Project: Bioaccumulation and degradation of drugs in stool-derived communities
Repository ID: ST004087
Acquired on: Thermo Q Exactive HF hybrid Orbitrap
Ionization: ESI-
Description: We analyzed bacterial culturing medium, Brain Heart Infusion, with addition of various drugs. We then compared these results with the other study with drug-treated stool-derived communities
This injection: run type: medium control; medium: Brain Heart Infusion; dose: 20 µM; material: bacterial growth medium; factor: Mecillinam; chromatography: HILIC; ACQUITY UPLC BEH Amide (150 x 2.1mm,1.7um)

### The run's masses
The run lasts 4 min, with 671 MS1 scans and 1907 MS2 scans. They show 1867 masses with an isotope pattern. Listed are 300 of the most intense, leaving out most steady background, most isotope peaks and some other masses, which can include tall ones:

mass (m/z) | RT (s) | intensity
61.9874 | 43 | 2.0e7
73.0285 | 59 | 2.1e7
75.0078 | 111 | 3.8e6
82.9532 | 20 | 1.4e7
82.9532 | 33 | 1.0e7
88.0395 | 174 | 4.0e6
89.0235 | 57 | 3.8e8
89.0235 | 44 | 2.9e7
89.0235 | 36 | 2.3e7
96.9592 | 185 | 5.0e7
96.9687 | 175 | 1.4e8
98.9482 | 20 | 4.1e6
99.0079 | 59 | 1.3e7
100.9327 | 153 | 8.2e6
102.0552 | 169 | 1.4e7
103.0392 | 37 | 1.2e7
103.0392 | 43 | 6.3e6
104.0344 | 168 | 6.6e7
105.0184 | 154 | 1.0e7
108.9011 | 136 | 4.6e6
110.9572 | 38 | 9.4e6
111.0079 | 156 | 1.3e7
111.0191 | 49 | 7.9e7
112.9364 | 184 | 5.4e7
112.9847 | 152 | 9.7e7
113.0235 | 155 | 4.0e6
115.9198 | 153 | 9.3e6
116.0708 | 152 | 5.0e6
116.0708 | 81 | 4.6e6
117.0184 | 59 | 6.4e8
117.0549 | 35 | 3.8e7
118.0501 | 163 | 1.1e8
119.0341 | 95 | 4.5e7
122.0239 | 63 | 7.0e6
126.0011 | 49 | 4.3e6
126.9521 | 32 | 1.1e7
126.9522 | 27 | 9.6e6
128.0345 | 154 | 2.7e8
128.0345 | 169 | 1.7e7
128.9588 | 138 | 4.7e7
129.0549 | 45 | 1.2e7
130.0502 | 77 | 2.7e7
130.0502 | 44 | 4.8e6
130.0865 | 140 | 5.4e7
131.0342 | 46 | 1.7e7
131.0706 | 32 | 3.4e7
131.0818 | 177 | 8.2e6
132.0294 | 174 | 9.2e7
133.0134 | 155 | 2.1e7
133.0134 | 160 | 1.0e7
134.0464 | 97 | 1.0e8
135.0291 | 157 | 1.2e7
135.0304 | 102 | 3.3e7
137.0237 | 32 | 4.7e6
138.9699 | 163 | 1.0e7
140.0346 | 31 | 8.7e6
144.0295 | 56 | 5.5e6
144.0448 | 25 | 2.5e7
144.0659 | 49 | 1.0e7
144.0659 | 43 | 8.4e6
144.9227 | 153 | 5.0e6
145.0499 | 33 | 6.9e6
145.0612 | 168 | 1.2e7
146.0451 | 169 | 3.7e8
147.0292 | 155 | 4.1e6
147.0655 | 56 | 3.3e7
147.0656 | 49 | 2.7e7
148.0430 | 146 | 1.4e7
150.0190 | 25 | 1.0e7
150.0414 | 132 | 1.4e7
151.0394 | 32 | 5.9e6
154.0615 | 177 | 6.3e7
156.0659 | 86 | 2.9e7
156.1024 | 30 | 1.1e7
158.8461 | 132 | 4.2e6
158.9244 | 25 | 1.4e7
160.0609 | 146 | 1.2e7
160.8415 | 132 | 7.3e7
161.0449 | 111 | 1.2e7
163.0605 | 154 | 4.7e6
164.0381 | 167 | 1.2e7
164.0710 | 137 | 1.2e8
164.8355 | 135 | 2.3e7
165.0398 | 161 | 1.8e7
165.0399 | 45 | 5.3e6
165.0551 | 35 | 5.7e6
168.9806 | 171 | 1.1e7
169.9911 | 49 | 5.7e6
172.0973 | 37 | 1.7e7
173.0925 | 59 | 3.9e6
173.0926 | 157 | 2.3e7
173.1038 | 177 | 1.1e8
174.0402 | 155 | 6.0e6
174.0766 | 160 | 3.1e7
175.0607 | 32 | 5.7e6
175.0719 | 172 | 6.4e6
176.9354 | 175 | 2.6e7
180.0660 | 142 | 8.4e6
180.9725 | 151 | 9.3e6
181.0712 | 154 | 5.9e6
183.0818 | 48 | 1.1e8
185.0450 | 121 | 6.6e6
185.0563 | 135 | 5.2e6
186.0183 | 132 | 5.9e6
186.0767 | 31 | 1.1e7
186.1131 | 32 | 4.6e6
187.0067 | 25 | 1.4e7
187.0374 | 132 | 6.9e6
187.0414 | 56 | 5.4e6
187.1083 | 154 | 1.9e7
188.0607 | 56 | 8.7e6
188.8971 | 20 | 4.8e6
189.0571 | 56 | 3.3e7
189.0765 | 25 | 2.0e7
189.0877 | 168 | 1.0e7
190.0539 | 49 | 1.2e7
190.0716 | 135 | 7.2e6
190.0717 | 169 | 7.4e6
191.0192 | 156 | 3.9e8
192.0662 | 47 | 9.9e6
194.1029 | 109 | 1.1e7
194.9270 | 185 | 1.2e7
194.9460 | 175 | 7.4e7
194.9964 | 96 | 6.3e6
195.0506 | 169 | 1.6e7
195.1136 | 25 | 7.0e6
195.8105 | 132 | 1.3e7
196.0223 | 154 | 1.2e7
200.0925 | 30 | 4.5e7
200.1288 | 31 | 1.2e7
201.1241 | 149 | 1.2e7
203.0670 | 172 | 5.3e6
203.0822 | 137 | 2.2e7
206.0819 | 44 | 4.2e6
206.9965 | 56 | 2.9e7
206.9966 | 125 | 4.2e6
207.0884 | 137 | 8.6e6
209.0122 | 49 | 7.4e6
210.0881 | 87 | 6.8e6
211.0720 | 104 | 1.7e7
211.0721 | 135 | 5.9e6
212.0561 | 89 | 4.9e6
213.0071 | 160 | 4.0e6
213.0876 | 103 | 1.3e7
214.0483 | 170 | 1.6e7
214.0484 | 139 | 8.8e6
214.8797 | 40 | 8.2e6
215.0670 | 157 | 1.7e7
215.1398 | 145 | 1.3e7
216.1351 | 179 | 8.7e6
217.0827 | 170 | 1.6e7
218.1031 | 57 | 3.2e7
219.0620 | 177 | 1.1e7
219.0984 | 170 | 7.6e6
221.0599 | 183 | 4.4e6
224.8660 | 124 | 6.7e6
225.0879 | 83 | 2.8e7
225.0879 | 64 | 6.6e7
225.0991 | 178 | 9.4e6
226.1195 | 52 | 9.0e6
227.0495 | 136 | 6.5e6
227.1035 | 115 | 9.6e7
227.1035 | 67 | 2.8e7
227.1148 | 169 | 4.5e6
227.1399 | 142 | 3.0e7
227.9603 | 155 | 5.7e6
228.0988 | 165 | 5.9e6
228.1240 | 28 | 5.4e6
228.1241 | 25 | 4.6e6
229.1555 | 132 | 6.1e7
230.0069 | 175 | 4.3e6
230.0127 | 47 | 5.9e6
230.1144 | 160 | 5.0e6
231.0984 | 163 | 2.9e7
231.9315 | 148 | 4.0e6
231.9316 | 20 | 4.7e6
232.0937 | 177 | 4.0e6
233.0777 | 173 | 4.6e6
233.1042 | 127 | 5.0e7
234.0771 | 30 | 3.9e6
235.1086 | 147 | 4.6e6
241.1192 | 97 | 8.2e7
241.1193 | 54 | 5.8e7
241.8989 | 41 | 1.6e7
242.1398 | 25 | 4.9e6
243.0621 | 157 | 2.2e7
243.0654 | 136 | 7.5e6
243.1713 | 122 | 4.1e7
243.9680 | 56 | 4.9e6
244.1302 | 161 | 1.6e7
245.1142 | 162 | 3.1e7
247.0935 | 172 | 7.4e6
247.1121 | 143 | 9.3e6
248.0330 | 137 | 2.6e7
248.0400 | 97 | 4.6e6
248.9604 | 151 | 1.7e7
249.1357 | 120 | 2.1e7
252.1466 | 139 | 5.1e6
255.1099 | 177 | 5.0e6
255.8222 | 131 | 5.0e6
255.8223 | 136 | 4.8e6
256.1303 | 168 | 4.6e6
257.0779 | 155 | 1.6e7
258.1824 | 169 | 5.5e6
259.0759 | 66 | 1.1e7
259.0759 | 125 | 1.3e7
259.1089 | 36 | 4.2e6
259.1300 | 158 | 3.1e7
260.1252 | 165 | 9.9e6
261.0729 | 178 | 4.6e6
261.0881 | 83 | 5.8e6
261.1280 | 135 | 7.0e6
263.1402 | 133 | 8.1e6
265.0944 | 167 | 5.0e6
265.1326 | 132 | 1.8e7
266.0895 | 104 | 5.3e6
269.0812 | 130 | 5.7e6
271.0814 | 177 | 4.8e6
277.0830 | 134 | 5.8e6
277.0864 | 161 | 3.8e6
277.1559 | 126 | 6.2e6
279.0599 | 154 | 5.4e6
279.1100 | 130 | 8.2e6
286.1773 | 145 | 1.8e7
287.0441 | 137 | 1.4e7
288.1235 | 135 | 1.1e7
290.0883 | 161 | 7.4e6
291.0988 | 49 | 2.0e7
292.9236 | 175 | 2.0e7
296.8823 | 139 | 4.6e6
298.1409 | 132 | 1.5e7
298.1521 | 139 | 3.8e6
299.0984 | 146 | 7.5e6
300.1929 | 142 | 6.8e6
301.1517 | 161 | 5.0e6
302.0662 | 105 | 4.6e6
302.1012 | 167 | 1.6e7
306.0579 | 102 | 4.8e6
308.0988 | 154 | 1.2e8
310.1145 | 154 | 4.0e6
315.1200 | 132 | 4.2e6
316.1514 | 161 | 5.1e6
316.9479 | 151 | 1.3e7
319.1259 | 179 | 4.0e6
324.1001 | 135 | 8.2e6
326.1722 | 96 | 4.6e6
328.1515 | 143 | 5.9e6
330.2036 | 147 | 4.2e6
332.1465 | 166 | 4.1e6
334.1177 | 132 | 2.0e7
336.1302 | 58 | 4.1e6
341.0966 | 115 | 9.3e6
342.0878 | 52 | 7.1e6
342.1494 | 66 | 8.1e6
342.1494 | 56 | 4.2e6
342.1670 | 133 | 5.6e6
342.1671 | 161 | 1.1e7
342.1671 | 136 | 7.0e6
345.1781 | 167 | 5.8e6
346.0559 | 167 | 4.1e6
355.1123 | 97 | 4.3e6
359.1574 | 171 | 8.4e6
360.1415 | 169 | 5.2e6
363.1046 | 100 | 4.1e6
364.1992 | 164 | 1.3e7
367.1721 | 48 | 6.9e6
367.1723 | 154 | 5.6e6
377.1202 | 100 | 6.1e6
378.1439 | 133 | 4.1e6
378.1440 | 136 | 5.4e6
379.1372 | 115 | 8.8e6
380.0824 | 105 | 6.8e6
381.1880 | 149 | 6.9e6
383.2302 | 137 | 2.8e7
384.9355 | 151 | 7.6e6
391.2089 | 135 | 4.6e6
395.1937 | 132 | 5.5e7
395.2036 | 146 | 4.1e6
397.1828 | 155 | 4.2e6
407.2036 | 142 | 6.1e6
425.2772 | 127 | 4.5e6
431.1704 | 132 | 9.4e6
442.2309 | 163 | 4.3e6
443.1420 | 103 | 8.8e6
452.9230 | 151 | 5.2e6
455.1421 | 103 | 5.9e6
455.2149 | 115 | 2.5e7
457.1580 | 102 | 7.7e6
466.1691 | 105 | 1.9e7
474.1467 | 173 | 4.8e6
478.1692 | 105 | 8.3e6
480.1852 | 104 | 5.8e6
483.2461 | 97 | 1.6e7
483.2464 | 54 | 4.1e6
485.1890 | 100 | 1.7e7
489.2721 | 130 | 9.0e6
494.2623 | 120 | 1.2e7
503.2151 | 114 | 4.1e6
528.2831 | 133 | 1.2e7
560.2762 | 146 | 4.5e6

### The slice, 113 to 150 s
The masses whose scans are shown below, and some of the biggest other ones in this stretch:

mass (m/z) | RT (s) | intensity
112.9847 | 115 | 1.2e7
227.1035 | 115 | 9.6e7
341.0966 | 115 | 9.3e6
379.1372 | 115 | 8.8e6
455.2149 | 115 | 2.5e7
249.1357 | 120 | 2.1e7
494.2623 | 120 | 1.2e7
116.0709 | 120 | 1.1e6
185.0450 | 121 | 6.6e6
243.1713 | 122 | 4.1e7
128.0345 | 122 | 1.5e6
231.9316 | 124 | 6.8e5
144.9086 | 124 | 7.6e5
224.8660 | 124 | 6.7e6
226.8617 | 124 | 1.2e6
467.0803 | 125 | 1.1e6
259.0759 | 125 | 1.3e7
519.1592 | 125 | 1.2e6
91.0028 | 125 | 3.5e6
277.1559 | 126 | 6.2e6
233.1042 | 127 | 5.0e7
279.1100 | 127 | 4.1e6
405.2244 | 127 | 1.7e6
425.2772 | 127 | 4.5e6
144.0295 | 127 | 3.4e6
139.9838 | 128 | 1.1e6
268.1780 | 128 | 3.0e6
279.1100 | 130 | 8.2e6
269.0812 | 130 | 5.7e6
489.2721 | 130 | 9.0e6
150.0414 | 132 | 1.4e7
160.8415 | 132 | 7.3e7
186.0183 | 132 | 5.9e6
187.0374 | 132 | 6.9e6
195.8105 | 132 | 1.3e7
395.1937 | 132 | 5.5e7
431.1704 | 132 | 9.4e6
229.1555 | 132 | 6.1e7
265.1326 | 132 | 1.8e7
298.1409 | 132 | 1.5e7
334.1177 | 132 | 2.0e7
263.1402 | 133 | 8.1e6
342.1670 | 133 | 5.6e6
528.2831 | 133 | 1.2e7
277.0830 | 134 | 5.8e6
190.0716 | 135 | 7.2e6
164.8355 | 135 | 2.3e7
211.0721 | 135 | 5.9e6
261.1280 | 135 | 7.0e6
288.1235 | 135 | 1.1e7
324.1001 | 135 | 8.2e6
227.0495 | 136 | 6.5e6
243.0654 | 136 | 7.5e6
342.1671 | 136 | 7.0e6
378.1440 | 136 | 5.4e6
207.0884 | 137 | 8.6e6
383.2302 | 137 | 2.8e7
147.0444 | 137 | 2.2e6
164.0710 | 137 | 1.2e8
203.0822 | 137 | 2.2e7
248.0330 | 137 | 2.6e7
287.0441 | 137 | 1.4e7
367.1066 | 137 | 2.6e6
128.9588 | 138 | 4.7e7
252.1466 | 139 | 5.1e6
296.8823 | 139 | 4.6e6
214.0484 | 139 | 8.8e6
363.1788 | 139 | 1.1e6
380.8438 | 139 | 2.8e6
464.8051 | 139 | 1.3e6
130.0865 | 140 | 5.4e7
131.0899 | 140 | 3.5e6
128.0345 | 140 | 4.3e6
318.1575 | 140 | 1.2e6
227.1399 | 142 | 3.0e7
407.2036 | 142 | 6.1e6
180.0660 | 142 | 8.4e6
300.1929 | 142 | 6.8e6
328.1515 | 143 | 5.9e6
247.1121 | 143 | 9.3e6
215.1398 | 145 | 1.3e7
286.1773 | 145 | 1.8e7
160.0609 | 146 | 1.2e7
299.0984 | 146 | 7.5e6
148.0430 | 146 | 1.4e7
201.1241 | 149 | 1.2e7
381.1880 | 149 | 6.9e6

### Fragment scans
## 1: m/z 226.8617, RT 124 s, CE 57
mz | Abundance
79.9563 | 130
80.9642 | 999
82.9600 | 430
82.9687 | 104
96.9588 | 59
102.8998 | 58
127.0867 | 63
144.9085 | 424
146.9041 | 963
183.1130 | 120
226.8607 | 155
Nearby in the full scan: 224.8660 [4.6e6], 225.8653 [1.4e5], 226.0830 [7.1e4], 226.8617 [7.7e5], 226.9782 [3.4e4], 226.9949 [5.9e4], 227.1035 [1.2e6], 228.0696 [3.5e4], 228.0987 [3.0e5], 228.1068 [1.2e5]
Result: Likely inorganic or metal-containing ion. The spectrum may be mixed.

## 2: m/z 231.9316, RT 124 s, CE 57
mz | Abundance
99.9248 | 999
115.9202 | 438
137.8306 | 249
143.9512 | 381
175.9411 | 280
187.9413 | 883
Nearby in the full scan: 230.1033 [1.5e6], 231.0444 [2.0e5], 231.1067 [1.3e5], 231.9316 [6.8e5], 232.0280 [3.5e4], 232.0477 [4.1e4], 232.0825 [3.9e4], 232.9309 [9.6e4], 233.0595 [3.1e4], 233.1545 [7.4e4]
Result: Likely inorganic or metal-containing ion.

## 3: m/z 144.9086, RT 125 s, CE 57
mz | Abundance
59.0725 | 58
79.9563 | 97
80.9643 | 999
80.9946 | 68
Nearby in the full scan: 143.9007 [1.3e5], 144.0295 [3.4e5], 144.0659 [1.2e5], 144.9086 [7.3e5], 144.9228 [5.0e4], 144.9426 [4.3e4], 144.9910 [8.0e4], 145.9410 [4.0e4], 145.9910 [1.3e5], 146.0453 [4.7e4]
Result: Likely inorganic or metal-containing ion.

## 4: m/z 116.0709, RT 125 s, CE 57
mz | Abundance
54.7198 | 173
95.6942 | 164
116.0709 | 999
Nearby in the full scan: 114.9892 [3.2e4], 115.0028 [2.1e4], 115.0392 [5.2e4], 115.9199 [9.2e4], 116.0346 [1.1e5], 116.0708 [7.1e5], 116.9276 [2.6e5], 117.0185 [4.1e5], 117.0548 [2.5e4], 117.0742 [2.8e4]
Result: Tentative composition C5H10NO2-. This scan alone may not settle the call.

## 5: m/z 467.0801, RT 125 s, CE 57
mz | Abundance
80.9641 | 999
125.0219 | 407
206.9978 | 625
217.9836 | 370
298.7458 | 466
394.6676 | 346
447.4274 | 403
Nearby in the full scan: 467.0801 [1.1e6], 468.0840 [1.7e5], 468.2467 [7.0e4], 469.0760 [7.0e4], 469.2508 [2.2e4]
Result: Likely inorganic or metal-containing ion. This scan alone may not settle the call.

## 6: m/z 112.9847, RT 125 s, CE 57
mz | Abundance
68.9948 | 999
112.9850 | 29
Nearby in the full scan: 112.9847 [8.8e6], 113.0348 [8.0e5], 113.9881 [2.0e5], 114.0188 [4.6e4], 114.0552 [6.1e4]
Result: Likely Trifluoroacetic acid, O=C(O)C(F)(F)F (C2HF3O2, [M-H]-). Likely class: Carboxylic acids and derivatives. This scan alone may not settle the call.
Structure candidates for C2HF3O2 [M-H]-, most likely first: Trifluoroacetic acid, O=C(O)C(F)(F)F, p=0.77; other, p=0.23
Assigned peaks: 68.9948 CF3- (loss of CO2); 112.9850 C2F3O2- precursor

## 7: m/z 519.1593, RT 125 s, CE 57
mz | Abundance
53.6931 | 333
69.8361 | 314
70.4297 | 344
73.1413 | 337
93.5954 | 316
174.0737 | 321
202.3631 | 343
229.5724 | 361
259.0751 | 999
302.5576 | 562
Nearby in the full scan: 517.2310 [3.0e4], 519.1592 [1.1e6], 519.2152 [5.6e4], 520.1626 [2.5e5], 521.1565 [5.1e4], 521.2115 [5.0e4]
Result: Ion formula C20H31N4O8S2-; adduct and structure open. This ion alone may not settle the call. Much of the strong signal is not assigned to this ion.

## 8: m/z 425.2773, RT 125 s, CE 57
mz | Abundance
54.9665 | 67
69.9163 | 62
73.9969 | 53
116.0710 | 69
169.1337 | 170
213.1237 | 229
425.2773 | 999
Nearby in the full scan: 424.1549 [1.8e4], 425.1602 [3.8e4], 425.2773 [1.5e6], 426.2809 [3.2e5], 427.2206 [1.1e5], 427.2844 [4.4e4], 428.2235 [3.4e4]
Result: Ion C21H37N4O5-, likely [M-H]- of C21H38N4O5; structure open.
Structure candidates for C21H38N4O5 [M-H]-, most likely first: CC(C)CC(NC(=O)C(N)C(C)C)C(=O)N1CCCC1C(=O)NC(C(=O)O)C(C)C, p=0.11; CCC(C)C(NC(=O)C(N)C(C)C)C(=O)N1CCCC1C(=O)NC(C(=O)O)C(C)C (in silico), p=0.05; CC(C)CC(N)C(=O)NC(C(=O)N1CCCC1C(=O)NC(C(=O)O)C(C)C)C(C)C (in silico), p=0.04; CCC(C)C(N)C(=O)NC(C(=O)N1CCCC1C(=O)NC(C(=O)O)C(C)C)C(C)C (in silico), p=0.03; other, p=0.77
Assigned peaks: 116.0710 C5H10NO2-; 169.1337 C9H17N2O-; 213.1237 C10H17N2O3-; 425.2773 C21H37N4O5- precursor

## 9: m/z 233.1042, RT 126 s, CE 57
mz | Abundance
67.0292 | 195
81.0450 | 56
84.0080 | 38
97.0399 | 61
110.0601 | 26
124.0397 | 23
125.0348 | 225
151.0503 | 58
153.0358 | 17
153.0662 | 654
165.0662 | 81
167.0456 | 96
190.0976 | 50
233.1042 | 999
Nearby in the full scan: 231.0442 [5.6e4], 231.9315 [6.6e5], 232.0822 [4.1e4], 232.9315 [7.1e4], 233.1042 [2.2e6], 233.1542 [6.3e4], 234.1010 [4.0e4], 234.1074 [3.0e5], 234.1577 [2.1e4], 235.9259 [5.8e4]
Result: Level 3: C11H14N4O2 | [M-H]- | Cyclo(his-pro) or isomer | O=C1NC(Cc2cnc[nH]2)C(=O)N2CCCC12. Belongs to Carboxylic acids and derivatives.
Assigned peaks: 67.0292 C3H3N2-; 81.0450 C4H5N2-; 84.0080 C3H2NO2-; 97.0399 C4H5N2O-; 125.0348 C5H5N2O2-; 151.0503 C7H7N2O2- (loss of C4H6N2); 153.0662 C7H9N2O2- (loss of C4H4N2); 165.0662 C8H9N2O2- (loss of C3H4N2); 190.0976 C10H12N3O- (loss of HNCO); 233.1042 C11H13N4O2- precursor

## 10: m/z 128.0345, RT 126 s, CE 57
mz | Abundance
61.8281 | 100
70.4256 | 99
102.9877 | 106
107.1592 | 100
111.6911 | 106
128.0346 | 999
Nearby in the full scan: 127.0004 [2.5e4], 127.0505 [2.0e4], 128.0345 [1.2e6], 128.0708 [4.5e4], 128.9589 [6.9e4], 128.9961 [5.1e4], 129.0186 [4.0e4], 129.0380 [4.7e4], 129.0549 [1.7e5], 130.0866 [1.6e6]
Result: Ion formula C5H6NO3-; adduct and structure open. This scan alone may not settle the call.

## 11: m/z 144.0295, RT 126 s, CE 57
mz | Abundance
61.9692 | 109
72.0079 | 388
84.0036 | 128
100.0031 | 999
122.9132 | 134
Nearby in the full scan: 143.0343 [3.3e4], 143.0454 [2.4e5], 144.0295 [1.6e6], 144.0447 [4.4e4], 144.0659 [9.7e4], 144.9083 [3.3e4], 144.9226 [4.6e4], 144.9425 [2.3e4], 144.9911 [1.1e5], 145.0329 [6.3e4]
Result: Ion C5H6NO4-, likely [M-H]- of C5H7NO4; structure open.
Assigned peaks: 72.0079 C2H2NO2- (loss of C3H4O2); 100.0031 C3H2NO3- (loss of C2H4O)

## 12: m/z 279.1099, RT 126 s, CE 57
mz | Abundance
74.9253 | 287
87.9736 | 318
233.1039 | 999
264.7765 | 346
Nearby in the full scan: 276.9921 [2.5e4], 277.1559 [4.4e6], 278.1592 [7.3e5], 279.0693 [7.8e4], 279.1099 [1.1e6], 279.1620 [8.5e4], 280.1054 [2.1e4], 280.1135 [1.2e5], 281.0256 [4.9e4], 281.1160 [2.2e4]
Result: Elutes with scan 9, and together they fit one molecule, C11H14N4O2, as [M-H]- there and [M+HCOO]- here. So this ion is probably C12H15N4O4-.
Assigned peaks: 233.1039 C11H13N4O2- (loss of CH2O2)

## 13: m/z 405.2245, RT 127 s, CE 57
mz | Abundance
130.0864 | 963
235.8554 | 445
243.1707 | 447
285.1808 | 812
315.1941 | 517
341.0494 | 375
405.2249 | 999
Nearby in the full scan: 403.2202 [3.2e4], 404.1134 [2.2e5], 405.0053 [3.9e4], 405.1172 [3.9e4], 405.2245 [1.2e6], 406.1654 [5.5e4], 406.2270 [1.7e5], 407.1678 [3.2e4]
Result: Ion C18H33N2O8-, likely [M-H]- of C18H34N2O8; structure open.
Assigned peaks: 130.0864 C6H12NO2-; 243.1707 C12H23N2O3-; 285.1808 C14H25N2O4-; 405.2249 C18H33N2O8- precursor

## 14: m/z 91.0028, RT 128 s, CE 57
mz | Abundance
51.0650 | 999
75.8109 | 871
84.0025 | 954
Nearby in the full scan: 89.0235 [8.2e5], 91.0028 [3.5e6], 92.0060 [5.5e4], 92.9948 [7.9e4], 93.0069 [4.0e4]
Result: Likely inorganic or metal-containing ion. This scan alone may not settle the call.

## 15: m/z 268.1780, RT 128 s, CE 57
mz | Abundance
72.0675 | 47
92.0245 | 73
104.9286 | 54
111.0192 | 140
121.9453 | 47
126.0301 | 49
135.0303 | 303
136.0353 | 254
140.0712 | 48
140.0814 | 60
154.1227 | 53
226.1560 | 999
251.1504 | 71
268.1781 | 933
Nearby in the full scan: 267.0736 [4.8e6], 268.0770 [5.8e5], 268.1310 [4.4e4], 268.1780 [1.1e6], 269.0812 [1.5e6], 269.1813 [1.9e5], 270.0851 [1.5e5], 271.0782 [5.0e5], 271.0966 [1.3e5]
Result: Ion C12H22N5O2-, likely [M-H]- of C12H23N5O2; structure open. Likely class: Carboxylic acids and derivatives.
Structure candidates for C12H23N5O2 [M-H]-, most likely first: cyclo(L-Leu-Arg), CC(C)CC1NC(=O)C(CCCNC(=N)N)NC1=O, p=0.31; CCC(C)C1NC(=O)C(CCCNC(=N)N)NC1=O (in silico), p=0.04; other, p=0.65
Assigned peaks: 92.0245 C4H2N3-; 111.0192 C4H3N2O2-; 126.0301 C4H4N3O2-; 135.0303 C5H3N4O-; 140.0712 C7H10NO2-; 140.0814 C6H10N3O-; 154.1227 C9H16NO-; 226.1560 C11H20N3O2- (loss of CH2N2); 251.1504 C12H19N4O2- (loss of NH3); 268.1781 C12H22N5O2- precursor

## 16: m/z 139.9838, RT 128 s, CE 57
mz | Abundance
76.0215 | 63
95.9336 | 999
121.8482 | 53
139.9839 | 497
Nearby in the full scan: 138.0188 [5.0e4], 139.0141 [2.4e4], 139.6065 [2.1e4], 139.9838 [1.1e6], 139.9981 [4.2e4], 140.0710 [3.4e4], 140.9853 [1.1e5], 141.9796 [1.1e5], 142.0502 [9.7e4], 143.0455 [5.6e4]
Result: Tentative composition C2H6NO2S2-. Likely class: Sulfonyls.
Structure candidates for C2H7NO2S2 [M-H]-, most likely first: Thiotaurine, NCCS(=O)(O)=S, p=0.48; other, p=0.52
Assigned peaks: 76.0215 C2H6NS- (loss of O2S); 139.9839 C2H6NO2S2- precursor

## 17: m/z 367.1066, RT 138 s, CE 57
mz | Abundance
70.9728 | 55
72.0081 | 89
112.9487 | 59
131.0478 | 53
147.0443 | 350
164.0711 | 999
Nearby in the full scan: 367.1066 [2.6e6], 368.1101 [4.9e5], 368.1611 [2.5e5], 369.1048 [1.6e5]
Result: Tentative composition C17H19O9-. This scan alone may not settle the call. Much of the strong signal is not assigned to this ion.

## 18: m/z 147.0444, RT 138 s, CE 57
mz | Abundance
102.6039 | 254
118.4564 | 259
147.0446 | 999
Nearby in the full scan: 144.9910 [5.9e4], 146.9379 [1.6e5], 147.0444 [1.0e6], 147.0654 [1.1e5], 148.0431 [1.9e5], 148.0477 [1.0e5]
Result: Comes out with scan 17, whose fragments include this mass, so it may be a piece formed before the scan. From this scan alone: Ion formula C9H7O2-; adduct and structure open. May be an in-source fragment.

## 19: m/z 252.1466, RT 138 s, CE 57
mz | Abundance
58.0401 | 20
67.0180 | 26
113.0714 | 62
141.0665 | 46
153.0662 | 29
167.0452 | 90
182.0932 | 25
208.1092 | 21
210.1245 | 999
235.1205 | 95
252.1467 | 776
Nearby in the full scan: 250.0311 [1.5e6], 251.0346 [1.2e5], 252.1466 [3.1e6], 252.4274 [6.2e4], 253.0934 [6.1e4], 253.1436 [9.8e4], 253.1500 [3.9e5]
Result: [M-H]- of C11H19N5O2; a weak lead is Verpacamide A, NC(N)=NCCCC1NC(=O)C2CCCN2C1=O or something close to it. Likely class: Carboxylic acids and derivatives.
Assigned peaks: 113.0714 C5H9N2O-; 141.0665 C6H9N2O2-; 210.1245 C10H16N3O2- (loss of CH2N2); 235.1205 C11H15N4O2- (loss of NH3); 252.1467 C11H18N5O2- precursor

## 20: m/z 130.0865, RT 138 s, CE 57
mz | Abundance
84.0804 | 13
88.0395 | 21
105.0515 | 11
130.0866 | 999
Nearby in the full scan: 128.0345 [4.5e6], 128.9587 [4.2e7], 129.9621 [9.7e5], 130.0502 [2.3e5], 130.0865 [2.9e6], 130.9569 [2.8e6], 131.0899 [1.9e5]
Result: Tentative composition C6H12NO2-. May be an in-source fragment.
Assigned peaks: 84.0804 C5H10N- (loss of CH2O2); 88.0395 C3H6NO2- (loss of C3H6); 130.0866 C6H12NO2- precursor

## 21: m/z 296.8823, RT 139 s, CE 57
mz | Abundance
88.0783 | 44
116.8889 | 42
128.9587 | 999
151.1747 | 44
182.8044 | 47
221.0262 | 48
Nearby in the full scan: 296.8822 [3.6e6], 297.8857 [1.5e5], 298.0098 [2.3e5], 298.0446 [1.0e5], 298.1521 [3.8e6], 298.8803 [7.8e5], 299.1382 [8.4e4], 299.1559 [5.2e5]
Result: Likely inorganic or metal-containing ion.

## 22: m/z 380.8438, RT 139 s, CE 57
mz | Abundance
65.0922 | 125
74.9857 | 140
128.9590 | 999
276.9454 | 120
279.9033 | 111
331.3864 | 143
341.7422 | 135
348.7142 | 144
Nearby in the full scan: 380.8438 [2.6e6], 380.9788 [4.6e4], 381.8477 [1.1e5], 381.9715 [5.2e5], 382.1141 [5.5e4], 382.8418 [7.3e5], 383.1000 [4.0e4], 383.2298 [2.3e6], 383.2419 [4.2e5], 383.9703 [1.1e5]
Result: Likely inorganic or metal-containing ion.

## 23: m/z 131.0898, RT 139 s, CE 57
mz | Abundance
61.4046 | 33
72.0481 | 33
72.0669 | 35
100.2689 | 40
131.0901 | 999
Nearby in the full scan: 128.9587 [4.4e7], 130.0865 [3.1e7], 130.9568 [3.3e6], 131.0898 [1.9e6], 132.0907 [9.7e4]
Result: Tentative composition C6H12NO2-. The selected precursor is its M+1 isotope peak. The spectrum may be mixed.

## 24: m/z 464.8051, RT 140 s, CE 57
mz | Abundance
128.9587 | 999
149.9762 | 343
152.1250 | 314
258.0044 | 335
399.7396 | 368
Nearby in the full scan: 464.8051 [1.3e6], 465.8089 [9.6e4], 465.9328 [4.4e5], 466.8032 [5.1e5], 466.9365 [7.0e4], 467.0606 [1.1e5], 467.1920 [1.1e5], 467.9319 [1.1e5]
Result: Likely inorganic or metal-containing ion.

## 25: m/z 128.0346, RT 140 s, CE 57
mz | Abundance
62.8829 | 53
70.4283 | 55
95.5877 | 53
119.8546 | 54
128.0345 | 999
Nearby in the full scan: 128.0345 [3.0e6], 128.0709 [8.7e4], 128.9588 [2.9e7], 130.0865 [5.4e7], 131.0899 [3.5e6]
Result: Tentative composition C5H6NO3-. May be an in-source fragment.

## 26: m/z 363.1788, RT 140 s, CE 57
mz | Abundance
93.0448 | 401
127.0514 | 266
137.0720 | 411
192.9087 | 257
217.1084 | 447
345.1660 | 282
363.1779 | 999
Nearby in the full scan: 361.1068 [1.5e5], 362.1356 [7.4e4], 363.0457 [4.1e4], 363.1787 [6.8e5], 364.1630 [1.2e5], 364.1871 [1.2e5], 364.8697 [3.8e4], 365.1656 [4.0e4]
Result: Tentative composition C16H23N6O4-.
Structure candidates for C16H24N6O4 [M-H]-, most likely first: CC(C)C(NC(=O)C(Cc1cnc[nH]1)NC(=O)C1CCC(=O)N1)C(N)=O, p=0.24; other, p=0.76
Assigned peaks: 93.0448 C5H5N2-; 127.0514 C5H7N2O2-; 137.0720 C7H9N2O-; 217.1084 C11H13N4O-; 345.1660 C16H21N6O3- (loss of H2O); 363.1779 C16H23N6O4- precursor

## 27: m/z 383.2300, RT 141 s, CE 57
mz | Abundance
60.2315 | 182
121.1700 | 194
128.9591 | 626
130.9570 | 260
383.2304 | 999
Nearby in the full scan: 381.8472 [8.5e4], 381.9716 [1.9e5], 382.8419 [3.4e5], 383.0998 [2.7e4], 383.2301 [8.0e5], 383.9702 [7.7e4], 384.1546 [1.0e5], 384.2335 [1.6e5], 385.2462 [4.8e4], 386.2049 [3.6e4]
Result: Ion formula C18H31N4O5-; adduct and structure open. This scan alone may not settle the call. Much of the strong signal is not assigned to this ion.

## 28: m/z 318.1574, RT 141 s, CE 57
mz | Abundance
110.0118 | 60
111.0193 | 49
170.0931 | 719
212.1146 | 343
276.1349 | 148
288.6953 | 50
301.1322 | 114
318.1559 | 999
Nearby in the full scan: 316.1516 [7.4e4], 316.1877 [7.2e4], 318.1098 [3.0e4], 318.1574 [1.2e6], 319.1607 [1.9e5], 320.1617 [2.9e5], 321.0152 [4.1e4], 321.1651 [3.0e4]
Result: [M-H]- of C15H21N5O3; probably N=C(N)NCCCC1NC(=O)C(Cc2ccc(O)cc2)NC1=O or a near isomer. Likely class: Carboxylic acids and derivatives.
Assigned peaks: 111.0193 C4H3N2O2-; 170.0931 C7H12N3O2-; 212.1146 C8H14N5O2-; 276.1349 C14H18N3O3- (loss of CH2N2); 318.1559 C15H20N5O3- precursor

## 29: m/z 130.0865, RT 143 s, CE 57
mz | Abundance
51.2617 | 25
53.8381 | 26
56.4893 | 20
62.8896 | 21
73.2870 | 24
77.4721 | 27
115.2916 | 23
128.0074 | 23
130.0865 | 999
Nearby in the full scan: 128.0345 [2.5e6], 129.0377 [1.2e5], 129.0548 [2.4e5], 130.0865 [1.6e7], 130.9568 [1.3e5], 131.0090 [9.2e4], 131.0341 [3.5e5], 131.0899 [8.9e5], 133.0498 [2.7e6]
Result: Tentative composition C6H12NO2-. This scan alone may not settle the call.

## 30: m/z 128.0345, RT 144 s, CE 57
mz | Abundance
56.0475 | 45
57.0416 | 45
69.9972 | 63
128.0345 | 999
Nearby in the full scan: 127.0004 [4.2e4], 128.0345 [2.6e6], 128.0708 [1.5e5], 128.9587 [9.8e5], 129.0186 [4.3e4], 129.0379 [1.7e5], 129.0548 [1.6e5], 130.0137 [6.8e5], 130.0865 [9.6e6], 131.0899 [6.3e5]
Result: Ion formula C5H6NO3-; adduct and structure open. May be an in-source fragment.

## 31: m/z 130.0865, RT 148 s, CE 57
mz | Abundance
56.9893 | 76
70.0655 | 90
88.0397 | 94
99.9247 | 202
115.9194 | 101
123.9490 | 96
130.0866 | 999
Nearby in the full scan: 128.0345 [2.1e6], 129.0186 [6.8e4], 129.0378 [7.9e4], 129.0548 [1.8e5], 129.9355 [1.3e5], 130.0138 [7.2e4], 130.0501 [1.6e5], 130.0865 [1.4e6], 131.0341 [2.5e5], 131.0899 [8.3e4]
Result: Ion formula C6H12NO2-; adduct and structure open. This scan alone may not settle the call.

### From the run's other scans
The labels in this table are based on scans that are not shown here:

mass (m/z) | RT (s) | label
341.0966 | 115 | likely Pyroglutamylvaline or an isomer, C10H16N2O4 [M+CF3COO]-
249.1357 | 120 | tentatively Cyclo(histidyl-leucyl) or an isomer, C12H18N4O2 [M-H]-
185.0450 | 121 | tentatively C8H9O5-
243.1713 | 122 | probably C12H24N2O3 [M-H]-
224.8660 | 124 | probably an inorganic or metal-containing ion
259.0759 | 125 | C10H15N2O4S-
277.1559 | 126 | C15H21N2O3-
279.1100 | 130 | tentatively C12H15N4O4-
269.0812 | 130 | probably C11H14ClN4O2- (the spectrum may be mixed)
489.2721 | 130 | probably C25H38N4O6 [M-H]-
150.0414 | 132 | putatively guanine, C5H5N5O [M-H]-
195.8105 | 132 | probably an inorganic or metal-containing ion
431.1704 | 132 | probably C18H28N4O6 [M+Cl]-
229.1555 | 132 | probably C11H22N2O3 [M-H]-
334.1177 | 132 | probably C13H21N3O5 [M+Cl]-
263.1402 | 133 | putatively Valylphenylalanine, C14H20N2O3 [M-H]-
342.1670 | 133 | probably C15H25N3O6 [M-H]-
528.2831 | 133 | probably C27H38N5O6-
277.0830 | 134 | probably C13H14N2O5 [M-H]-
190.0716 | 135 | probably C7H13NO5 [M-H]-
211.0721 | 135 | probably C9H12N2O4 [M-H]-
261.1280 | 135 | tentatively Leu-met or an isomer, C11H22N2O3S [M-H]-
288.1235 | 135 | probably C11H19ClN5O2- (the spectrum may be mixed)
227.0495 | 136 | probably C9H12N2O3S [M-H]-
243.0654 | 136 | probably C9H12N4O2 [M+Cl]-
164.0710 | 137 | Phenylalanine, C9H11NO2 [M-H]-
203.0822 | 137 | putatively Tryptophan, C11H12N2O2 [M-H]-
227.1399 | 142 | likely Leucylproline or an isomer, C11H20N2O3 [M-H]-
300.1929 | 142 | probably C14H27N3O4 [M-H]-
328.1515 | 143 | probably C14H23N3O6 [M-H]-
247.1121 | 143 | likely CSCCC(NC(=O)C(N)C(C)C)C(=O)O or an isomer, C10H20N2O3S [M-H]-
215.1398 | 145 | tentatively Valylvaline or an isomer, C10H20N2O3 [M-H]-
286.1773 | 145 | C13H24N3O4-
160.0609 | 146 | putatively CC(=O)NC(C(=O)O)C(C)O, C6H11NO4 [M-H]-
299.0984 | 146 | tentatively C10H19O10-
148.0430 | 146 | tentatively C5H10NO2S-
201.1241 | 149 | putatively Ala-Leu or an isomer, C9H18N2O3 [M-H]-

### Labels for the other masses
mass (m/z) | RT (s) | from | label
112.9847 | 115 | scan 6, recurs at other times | likely Trifluoroacetic acid, C2HF3O2 [M-H]-, usually a lab contaminant (perhaps background, or a peak's tail)
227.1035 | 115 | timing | probably [M-H]- of the molecule that gives 341.0966 (likely Pyroglutamylvaline or an isomer)
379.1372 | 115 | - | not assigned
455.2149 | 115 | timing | probably [2M-H]- of the molecule that gives 341.0966 (likely Pyroglutamylvaline or an isomer)
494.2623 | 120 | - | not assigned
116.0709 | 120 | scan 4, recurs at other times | tentatively C5H10NO2- (perhaps background, or a peak's tail)
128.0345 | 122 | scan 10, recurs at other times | probably C5H6NO3- (perhaps background, or a peak's tail)
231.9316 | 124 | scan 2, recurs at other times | probably an inorganic or metal-containing ion (perhaps background, or a peak's tail)
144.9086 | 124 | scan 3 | probably an inorganic or metal-containing ion
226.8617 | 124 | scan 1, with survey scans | probably an isotope peak of 224.8660
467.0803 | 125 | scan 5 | probably an inorganic or metal-containing ion
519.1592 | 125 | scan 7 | probably C20H31N4O8S2- (the spectrum may be mixed)
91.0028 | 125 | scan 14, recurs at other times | probably an inorganic or metal-containing ion (perhaps background, or a peak's tail)
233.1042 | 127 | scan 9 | tentatively Cyclo(his-pro) or an isomer, C11H14N4O2 [M-H]-
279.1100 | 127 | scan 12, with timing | probably [M+HCOO]- of the molecule that gives 233.1042 (tentatively Cyclo(his-pro) or an isomer)
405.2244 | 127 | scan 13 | probably C18H34N2O8 [M-H]-
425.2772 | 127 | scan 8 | probably C21H38N4O5 [M-H]-
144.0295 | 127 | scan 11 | probably C5H7NO4 [M-H]-
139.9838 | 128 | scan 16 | tentatively C2H6NO2S2-
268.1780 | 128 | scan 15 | probably C12H23N5O2 [M-H]-
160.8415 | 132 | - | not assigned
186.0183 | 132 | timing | probably [M+Cl]- of the molecule that gives 150.0414 (putatively guanine)
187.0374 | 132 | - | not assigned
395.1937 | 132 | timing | probably [M-H]- of the molecule that gives 431.1704 (C18H28N4O6)
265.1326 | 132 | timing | probably [M+Cl]- of the molecule that gives 229.1555 (C11H22N2O3)
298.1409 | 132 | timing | probably [M-H]- of the molecule that gives 334.1177 (C13H21N3O5)
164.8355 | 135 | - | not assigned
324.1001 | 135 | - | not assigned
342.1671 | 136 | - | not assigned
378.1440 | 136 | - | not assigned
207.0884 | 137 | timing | probably [M-H]- of the molecule that gives 243.0654 (C9H12N4O2)
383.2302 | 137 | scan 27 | probably C18H31N4O5- (the spectrum may be mixed)
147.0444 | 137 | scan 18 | probably C9H7O2-
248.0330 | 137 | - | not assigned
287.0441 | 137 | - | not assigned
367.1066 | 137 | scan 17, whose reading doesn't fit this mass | not assigned
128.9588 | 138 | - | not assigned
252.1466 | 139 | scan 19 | tentatively Verpacamide A or an isomer, C11H19N5O2 [M-H]-
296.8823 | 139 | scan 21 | probably an inorganic or metal-containing ion
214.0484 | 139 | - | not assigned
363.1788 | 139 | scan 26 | tentatively C16H23N6O4-
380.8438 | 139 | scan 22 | probably an inorganic or metal-containing ion
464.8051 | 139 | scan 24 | probably an inorganic or metal-containing ion
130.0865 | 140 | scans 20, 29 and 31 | tentatively C6H12NO2-
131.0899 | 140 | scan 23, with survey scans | probably an isotope peak of 130.0865
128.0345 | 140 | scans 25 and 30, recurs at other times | tentatively C5H6NO3- (perhaps background, or a peak's tail)
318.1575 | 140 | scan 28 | likely N=C(N)NCCCC1NC(=O)C(Cc2ccc(O)cc2)NC1=O or an isomer, C15H21N5O3 [M-H]-
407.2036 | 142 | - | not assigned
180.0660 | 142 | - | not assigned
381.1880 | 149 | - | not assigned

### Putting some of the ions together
- At 115 s, 3 masses probably come from one molecule, likely Pyroglutamylvaline or an isomer (C10H16N2O4): 341.0966 [M+CF3COO]-, 227.1035 [M-H]- and 455.2149 [2M-H]-.
- At 127 s, 2 masses probably come from one molecule, tentatively Cyclo(his-pro) or an isomer (C11H14N4O2): 233.1042 [M-H]- and 279.1100 [M+HCOO]-.
- At 132 s, 2 masses probably come from one molecule, putatively guanine (C5H5N5O): 150.0414 [M-H]- and 186.0183 [M+Cl]-.
- At 132 s, 2 masses probably come from one molecule, C18H28N4O6: 431.1704 [M+Cl]- and 395.1937 [M-H]-.
- At 132 s, 2 masses probably come from one molecule, C11H22N2O3: 229.1555 [M-H]- and 265.1326 [M+Cl]-.
- At 132 s, 2 masses probably come from one molecule, C13H21N3O5: 334.1177 [M+Cl]- and 298.1409 [M-H]-.
- At 136 s, 2 masses probably come from one molecule, C9H12N4O2: 243.0654 [M+Cl]- and 207.0884 [M-H]-.